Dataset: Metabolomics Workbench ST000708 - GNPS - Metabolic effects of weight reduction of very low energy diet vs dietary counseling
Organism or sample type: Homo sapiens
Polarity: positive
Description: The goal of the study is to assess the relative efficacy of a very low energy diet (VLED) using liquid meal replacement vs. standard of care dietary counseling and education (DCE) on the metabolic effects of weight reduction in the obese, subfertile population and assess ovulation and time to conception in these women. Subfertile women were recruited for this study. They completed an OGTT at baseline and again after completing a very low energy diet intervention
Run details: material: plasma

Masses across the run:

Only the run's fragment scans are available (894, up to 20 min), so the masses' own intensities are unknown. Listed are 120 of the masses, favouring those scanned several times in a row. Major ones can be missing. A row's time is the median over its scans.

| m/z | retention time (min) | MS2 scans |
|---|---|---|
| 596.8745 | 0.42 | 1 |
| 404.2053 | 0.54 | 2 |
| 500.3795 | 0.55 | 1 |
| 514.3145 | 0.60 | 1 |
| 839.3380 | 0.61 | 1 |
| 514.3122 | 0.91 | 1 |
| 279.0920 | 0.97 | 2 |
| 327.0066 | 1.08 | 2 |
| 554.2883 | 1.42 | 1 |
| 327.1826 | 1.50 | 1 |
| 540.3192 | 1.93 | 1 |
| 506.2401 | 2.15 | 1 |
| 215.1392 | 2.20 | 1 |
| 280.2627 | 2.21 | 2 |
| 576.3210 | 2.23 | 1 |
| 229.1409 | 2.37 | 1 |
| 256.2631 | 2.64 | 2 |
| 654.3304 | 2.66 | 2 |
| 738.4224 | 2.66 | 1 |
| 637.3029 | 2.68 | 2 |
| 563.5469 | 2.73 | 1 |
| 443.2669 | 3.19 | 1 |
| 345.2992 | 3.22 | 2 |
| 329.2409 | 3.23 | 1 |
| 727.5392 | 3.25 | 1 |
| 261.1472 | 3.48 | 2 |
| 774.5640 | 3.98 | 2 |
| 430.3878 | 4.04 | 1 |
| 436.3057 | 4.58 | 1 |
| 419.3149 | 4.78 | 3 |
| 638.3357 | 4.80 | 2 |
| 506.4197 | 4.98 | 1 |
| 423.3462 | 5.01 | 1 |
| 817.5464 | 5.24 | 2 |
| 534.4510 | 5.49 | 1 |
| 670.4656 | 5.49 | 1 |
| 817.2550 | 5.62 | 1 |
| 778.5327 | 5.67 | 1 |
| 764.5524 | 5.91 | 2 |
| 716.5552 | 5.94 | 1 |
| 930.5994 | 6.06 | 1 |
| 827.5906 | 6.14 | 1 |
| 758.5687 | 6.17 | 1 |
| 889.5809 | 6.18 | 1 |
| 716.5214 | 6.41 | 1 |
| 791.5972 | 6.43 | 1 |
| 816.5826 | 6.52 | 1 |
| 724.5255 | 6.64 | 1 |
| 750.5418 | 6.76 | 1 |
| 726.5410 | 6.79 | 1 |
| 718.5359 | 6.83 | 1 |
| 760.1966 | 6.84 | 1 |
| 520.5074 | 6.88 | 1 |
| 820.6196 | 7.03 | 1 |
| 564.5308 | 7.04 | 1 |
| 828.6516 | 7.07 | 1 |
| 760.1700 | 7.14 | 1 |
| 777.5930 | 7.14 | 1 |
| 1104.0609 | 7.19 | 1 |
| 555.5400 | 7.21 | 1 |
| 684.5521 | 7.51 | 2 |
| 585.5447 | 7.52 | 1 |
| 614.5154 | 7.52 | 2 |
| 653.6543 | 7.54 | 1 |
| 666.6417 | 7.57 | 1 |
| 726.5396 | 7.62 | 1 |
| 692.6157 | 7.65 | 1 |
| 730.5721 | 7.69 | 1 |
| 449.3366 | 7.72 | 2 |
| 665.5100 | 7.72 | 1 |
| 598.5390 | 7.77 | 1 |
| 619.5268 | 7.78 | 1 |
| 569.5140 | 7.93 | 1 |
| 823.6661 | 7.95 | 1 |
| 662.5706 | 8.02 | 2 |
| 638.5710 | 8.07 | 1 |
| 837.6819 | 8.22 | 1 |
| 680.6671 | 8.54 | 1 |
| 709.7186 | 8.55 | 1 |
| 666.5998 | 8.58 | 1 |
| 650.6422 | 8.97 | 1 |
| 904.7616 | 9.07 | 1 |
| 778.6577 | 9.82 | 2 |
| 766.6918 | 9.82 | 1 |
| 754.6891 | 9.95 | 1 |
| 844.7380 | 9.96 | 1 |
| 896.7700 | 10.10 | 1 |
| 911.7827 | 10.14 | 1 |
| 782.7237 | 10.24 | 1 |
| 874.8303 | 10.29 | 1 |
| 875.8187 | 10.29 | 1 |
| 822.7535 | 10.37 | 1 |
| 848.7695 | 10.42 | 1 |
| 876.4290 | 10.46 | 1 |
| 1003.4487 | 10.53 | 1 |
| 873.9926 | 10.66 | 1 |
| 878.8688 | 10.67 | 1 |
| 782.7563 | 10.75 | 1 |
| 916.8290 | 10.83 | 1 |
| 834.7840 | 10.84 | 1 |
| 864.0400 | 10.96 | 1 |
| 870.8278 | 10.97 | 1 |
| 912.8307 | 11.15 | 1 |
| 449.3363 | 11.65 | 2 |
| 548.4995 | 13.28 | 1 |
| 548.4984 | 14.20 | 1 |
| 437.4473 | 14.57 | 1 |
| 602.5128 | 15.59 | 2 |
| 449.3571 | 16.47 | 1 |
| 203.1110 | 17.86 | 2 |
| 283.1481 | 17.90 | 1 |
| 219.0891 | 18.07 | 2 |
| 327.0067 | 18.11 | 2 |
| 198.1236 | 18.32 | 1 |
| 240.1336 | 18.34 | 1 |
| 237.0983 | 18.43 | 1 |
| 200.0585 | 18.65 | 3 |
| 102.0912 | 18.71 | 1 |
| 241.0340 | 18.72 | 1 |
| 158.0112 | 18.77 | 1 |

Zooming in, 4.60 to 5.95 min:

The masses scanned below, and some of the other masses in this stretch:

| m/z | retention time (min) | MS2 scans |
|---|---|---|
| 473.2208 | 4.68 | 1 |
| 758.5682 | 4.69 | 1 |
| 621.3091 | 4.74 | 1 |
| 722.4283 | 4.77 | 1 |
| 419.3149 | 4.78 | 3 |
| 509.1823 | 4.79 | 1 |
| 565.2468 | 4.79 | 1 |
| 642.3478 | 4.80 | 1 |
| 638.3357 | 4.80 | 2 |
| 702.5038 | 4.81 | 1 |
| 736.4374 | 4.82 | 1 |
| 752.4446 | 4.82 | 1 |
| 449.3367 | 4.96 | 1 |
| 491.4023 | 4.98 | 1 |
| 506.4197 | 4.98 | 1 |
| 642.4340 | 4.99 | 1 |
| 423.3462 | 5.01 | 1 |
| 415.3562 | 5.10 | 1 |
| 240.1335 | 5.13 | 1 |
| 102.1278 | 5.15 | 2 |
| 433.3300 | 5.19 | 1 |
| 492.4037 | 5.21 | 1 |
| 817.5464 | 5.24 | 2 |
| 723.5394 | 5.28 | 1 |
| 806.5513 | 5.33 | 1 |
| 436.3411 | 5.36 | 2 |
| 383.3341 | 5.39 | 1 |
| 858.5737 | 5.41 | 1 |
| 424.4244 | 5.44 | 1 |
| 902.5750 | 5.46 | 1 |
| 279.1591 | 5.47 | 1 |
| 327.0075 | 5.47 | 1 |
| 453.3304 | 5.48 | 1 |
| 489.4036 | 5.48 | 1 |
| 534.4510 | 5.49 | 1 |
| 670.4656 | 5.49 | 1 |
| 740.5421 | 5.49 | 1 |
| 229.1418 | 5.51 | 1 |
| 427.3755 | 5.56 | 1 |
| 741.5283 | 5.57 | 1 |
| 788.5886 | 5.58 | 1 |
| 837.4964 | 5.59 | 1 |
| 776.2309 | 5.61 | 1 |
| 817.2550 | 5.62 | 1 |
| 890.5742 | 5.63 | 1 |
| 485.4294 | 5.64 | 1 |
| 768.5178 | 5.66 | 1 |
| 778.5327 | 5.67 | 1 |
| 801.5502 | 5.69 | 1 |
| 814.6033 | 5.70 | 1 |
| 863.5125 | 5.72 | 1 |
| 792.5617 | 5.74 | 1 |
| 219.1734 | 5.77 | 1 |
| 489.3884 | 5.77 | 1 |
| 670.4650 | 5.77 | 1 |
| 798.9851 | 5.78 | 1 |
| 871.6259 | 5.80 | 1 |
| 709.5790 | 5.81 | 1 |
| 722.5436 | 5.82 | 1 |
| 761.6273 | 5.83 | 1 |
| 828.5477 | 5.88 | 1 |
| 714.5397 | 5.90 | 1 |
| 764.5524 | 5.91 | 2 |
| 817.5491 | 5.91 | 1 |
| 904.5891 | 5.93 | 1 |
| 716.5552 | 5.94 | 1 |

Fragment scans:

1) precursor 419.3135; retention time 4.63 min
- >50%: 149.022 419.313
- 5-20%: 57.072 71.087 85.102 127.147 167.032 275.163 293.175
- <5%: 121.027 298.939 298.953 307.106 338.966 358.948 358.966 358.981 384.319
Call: Ion formula probably C26H43O4+. This ion alone may not settle the call. Confidence 0.51.
Peak formulas, by exact mass: 419.313 C26H43O4+ (precursor); 293.175 C17H25O4+; 275.163 C17H23O3+; 149.022 C8H5O3+; 127.147 C9H19+

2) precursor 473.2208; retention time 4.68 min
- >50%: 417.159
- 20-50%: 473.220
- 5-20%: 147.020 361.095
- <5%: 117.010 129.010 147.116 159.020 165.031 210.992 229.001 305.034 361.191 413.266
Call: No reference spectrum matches. Candidate ion formulas, none certain: C23H39O6P2+, score 0.23. Neutral losses: C4H8 to 417.159.

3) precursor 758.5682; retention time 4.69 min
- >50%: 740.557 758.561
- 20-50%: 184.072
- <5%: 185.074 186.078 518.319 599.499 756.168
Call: Probably PC 34:2, C42H80NO8P, as [M+H]+. Confidence 0.85.
Peak formulas, by exact mass: 758.561 C42H81NO8P+ (precursor); 740.557 C42H79NO7P+ (H2O lost); 184.072 C5H15NO4P+

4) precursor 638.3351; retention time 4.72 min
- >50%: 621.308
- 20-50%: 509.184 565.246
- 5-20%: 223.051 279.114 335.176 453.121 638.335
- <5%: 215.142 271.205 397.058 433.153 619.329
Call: Ion formula probably C33H54NO7P2+. Confidence 0.59.
Peak formulas, by exact mass: 638.335 C33H54NO7P2+ (precursor); 621.308 C33H51O7P2+ (NH3 lost); 565.246 C29H43O7P2+ (C4H11N lost); 509.184 C25H35O7P2+; 453.121 C21H27O7P2+; 279.114 C15H20O3P+; 271.205 C19H27O+; 223.051 C11H12O3P+
Chance of each structure for C33H50O7P2 [M+NH4]+: CC(C)(C)c1ccc(OP2OCC3(CO2)COP(=O)(Oc2ccc(C(C)(C)C)cc2C(C)(C)C)OC3)c(C(C)(C)C)c1: 39%; other: 61%

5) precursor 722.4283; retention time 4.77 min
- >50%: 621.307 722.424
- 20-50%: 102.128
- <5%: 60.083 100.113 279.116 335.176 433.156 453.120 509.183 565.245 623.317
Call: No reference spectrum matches. Candidate ion formulas, none certain: C33H65NNaO14+, score 0.09. By mass alone: 102.128 C6H16N+.

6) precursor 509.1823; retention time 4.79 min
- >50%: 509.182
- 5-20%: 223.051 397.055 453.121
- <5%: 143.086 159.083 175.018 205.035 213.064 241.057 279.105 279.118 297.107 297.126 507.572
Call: Reads as metal adduct ion. Confidence 0.66.

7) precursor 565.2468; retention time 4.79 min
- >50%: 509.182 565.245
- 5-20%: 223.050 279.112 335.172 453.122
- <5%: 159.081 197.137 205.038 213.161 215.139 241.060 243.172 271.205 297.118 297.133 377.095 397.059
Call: Ion formula probably C29H43O7P2+. Confidence 0.58.
Peak formulas, by exact mass: 565.245 C29H43O7P2+ (precursor); 509.182 C25H35O7P2+ (C4H8 lost); 453.122 C21H27O7P2+; 397.059 C17H19O7P2+; 335.172 C12H33O6P2+; 271.205 C19H27O+; 223.050 C4H17O6P2+

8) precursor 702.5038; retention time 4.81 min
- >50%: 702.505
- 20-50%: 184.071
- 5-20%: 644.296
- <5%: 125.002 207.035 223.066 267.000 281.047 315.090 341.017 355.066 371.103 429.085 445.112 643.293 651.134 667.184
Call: Ion formula probably C38H73NO8P+. This scan alone may not settle the call.

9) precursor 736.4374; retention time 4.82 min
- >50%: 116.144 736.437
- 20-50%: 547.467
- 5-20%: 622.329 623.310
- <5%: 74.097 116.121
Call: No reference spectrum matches. No confident formula. By mass alone: 116.144 C7H18N+, 74.097 C4H12N+.

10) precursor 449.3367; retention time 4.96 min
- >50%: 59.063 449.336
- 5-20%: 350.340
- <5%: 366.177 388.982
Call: Composition C29H46NaO2+; not identified further. This ion alone may not settle the call.

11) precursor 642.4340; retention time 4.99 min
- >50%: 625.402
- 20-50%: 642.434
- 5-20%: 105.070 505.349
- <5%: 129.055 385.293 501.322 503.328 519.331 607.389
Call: Ion formula probably C38H60NO7+.

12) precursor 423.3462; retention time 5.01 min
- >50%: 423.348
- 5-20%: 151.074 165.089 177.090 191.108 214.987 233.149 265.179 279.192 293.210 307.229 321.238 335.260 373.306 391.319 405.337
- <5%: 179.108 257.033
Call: Ion formula probably C26H47O4+. This scan alone may not settle the call.

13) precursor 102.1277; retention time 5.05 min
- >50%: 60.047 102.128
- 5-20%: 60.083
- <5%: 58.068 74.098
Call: Ion formula probably C6H16N+. Much of the strong signal is not assigned to this ion.

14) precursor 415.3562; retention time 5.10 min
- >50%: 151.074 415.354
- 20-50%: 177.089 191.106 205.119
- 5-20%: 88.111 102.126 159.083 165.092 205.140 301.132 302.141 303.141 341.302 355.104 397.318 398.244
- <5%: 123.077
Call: Ion formula probably C28H47O2+. This scan alone may not settle the call.

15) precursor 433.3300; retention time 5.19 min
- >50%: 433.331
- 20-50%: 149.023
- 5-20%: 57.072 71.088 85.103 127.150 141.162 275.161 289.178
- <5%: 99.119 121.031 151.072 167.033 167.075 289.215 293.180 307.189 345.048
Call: Composition C27H45O4+; not identified further. This scan alone may not settle the call.

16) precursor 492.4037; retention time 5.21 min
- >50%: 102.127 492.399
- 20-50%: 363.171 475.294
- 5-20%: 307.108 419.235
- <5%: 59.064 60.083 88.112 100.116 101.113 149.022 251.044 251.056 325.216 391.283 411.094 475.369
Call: Ion formula probably C30H54NO4+. This spectrum alone may not be enough to confirm it. Confidence 0.58.

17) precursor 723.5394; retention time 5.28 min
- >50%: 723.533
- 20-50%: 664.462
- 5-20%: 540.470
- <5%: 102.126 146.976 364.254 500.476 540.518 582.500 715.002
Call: Tentatively the lipid SM 34:2;O2 (C39H77N2O6P, [M+Na]+). Confidence 0.55.
Peak formulas, by exact mass: 723.533 C39H77N2NaO6P+ (precursor); 664.462 C36H68NNaO6P+ (C3H9N lost); 102.126 C6H16N+

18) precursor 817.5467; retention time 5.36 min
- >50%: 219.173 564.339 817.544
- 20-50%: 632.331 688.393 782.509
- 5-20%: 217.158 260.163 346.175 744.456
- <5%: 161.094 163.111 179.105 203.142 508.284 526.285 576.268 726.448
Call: C48H73N4O7+; most likely C48H69N3O7 as [M+NH4]+. No structure assigned. Confidence 0.74. Likely class: Benzene and substituted derivatives.
Peak formulas, by exact mass: 817.544 C48H73N4O7+ (precursor); 782.509 C48H68N3O6+ (H2O + NH3 lost); 744.456 C44H62N3O7+ (C4H11N lost); 688.393 C40H54N3O7+; 632.331 C36H46N3O7+; 564.339 C33H46N3O5+; 346.175 C18H24N3O4+; 260.163 C16H22NO2+; 219.173 C15H23O+; 217.158 C15H21O+
Chance of each structure for C48H69N3O7 [M+NH4]+: CC(C)(C)c1cc(Cn2c(=O)n(Cc3cc(C(C)(C)C)c(O)c(C(C)(C)C)c3)c(=O)n(C(O)c3cc(C(C)(C)C)c(O)c(C(C)(C)C)c3)c2=O)cc(C(C)(C)C)c1O (in silico): 12%; CC(C)(C)c1cc(Cn2c(=O)n(Cc3cc(C(C)(C)C)c(O)c(C(C)(C)C)c3)c(=O)n(Cc3cc(C(C)(C)C)c(O)c(C(C)(C)CO)c3)c2=O)cc(C(C)(C)C)c1O (in silico): 4%; other: 84%

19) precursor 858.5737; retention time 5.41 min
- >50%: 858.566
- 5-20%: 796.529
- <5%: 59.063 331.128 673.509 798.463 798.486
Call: Ion formula probably C50H76N5O7+. This ion alone may not settle the call. Confidence 0.71.
Peak formulas, by exact mass: 858.566 C50H76N5O7+ (precursor); 798.486 C47H66N4O7+•; 331.128 C17H19N2O5+

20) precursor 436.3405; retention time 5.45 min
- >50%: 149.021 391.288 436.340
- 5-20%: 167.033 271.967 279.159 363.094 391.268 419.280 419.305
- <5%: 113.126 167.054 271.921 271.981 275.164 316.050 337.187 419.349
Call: Composition C26H46NO4+; not identified further. This scan alone may not settle the call.

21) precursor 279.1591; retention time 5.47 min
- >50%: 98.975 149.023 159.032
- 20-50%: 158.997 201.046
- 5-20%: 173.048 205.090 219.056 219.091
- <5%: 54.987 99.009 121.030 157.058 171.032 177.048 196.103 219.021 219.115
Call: Probably not a sample metabolite as such: calcium adduct ion, CaC10H27N2O4+. Confidence 0.73.

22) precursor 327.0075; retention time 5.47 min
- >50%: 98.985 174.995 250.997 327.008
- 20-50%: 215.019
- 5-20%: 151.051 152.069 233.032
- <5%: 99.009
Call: Ion formula probably C9H19Cl3O4P+.

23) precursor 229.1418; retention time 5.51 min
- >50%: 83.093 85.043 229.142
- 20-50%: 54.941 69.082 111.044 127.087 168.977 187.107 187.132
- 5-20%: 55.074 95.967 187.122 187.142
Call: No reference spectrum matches. No confident formula. Neutral losses: C2H2O to 187.132.

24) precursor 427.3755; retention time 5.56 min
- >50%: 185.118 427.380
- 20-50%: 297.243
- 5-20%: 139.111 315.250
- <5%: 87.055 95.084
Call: C26H51O4+; most likely C26H50O4 as [M+H]+. No structure assigned.

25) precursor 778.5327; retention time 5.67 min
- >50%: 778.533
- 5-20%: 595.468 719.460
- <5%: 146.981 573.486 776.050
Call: Ion formula probably C42H78NNaO8P+. Confidence 0.51.
Peak formulas, by exact mass: 778.533 C42H78NNaO8P+ (precursor); 719.460 C39H69NaO8P+ (C3H9N lost); 146.981 C2H5NaO4P+

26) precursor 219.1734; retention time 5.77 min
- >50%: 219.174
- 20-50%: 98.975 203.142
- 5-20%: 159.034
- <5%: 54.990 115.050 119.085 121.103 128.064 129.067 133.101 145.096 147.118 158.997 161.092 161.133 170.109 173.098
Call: Composition C15H23O+; not identified further. This scan alone may not settle the call.

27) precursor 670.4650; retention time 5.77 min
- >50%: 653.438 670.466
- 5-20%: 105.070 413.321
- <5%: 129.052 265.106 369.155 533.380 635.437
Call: [M+NH4]+ of C40H60O7; a weak lead is CCCCCCCCCCCCCCCCCC(=O)OCC(O)C1OC(c2ccc(C)cc2)OC2COC(c3ccc(C)cc3)OC21 or something close to it. Confidence 0.59.
Peak formulas, by exact mass: 670.466 C40H64NO7+ (precursor); 653.438 C40H61O7+ (NH3 lost); 105.070 C8H9+

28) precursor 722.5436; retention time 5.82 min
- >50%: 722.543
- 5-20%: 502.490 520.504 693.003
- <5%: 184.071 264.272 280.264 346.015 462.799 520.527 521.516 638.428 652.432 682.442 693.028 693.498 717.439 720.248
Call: Ion formula probably C40H78NNaO6P+. This ion alone may not settle the call.

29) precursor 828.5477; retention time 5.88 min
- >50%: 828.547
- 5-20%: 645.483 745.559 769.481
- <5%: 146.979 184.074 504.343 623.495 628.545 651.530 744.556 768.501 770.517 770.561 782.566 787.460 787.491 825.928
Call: C46H80NNaO8P+; most likely C46H80NO8P as [M+Na]+. No structure assigned. Confidence 0.86. Likely class: Glycerophospholipids.
Peak formulas, by exact mass: 828.547 C46H80NNaO8P+ (precursor); 769.481 C43H71NaO8P+ (C3H9N lost)

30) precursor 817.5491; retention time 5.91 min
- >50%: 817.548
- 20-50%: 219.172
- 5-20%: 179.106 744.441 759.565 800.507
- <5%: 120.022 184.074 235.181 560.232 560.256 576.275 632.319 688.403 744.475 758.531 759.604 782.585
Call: Ion formula probably C48H73N4O7+. This scan alone may not settle the call.

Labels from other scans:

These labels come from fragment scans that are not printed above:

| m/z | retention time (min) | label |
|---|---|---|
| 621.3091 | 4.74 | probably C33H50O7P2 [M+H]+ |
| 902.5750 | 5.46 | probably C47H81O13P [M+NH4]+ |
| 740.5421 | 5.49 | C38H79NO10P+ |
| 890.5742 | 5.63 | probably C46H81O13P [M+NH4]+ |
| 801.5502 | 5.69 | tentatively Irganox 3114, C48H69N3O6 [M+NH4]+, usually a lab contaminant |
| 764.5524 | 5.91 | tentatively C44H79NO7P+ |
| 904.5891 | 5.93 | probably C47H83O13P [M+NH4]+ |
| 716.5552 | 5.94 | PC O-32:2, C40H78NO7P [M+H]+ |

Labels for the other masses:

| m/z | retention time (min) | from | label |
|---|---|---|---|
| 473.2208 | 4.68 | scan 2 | unassigned |
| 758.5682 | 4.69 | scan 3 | likely PC 34:2, C42H80NO8P [M+H]+ |
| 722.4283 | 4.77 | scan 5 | unassigned |
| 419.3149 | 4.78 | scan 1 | tentatively C26H43O4+ |
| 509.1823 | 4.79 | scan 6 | probably a metal adduct ion |
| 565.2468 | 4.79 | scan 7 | tentatively C29H43O7P2+ |
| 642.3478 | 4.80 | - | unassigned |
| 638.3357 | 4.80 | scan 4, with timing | probably [M+NH4]+ of the molecule that gives 621.3091 (C33H50O7P2) |
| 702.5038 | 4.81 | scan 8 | tentatively C38H73NO8P+ |
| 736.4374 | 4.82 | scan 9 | unassigned |
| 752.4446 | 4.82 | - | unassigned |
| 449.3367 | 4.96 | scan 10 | probably C29H46NaO2+ |
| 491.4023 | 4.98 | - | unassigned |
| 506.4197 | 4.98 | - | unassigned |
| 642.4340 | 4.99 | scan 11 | tentatively C38H60NO7+ |
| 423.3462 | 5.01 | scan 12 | tentatively C26H47O4+ |
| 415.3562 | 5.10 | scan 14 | tentatively C28H47O2+ |
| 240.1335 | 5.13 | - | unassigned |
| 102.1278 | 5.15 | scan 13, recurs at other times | tentatively C6H16N+ (the spectrum may be mixed) (perhaps background, or a peak's tail) |
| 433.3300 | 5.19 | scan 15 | probably C27H45O4+ |
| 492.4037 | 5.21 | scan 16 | tentatively C30H54NO4+ |
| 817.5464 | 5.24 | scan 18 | probably C48H69N3O7 [M+NH4]+ |
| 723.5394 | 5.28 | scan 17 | tentatively SM 34:2;O2, C39H77N2O6P [M+Na]+ |
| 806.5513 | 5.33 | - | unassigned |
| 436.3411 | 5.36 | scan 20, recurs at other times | probably C26H46NO4+ (perhaps background, or a peak's tail) |
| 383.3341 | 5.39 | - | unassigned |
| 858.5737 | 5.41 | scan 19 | tentatively C50H76N5O7+ |
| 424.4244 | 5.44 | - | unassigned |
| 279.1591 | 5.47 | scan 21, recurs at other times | probably a calcium adduct ion (perhaps background, or a peak's tail) |
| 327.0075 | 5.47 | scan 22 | tentatively C9H19Cl3O4P+ |
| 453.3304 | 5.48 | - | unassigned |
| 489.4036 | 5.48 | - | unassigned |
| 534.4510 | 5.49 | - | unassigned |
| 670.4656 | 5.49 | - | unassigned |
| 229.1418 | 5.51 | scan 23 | unassigned |
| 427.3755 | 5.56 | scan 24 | probably C26H50O4 [M+H]+ |
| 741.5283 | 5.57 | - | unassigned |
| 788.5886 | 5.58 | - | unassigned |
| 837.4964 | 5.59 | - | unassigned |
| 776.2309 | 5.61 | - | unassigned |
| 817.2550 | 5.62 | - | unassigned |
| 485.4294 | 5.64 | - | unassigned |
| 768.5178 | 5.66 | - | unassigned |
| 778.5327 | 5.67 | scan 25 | tentatively C42H78NNaO8P+ |
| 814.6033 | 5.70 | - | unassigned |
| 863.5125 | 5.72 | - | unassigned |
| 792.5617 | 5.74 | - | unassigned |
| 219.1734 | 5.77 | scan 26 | probably C15H23O+ |
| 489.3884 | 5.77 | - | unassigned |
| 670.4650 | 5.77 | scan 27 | tentatively CCCCCCCCCCCCCCCCCC(=O)OCC(O)C1OC(c2ccc(C)cc2)OC2COC(c3ccc(C)cc3)OC21 or an isomer, C40H60O7 [M+NH4]+, usually a lab contaminant |
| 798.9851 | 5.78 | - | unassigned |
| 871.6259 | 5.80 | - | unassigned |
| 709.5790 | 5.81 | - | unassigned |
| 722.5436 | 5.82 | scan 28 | tentatively C40H78NNaO6P+ |
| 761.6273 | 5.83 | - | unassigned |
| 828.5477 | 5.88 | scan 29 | probably C46H80NO8P [M+Na]+ |
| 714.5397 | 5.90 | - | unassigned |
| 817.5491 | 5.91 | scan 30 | tentatively C48H73N4O7+ |

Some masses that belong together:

- At 4.74 min, 2 masses probably come from one molecule, C33H50O7P2: 621.3091 [M+H]+ and 638.3357 [M+NH4]+.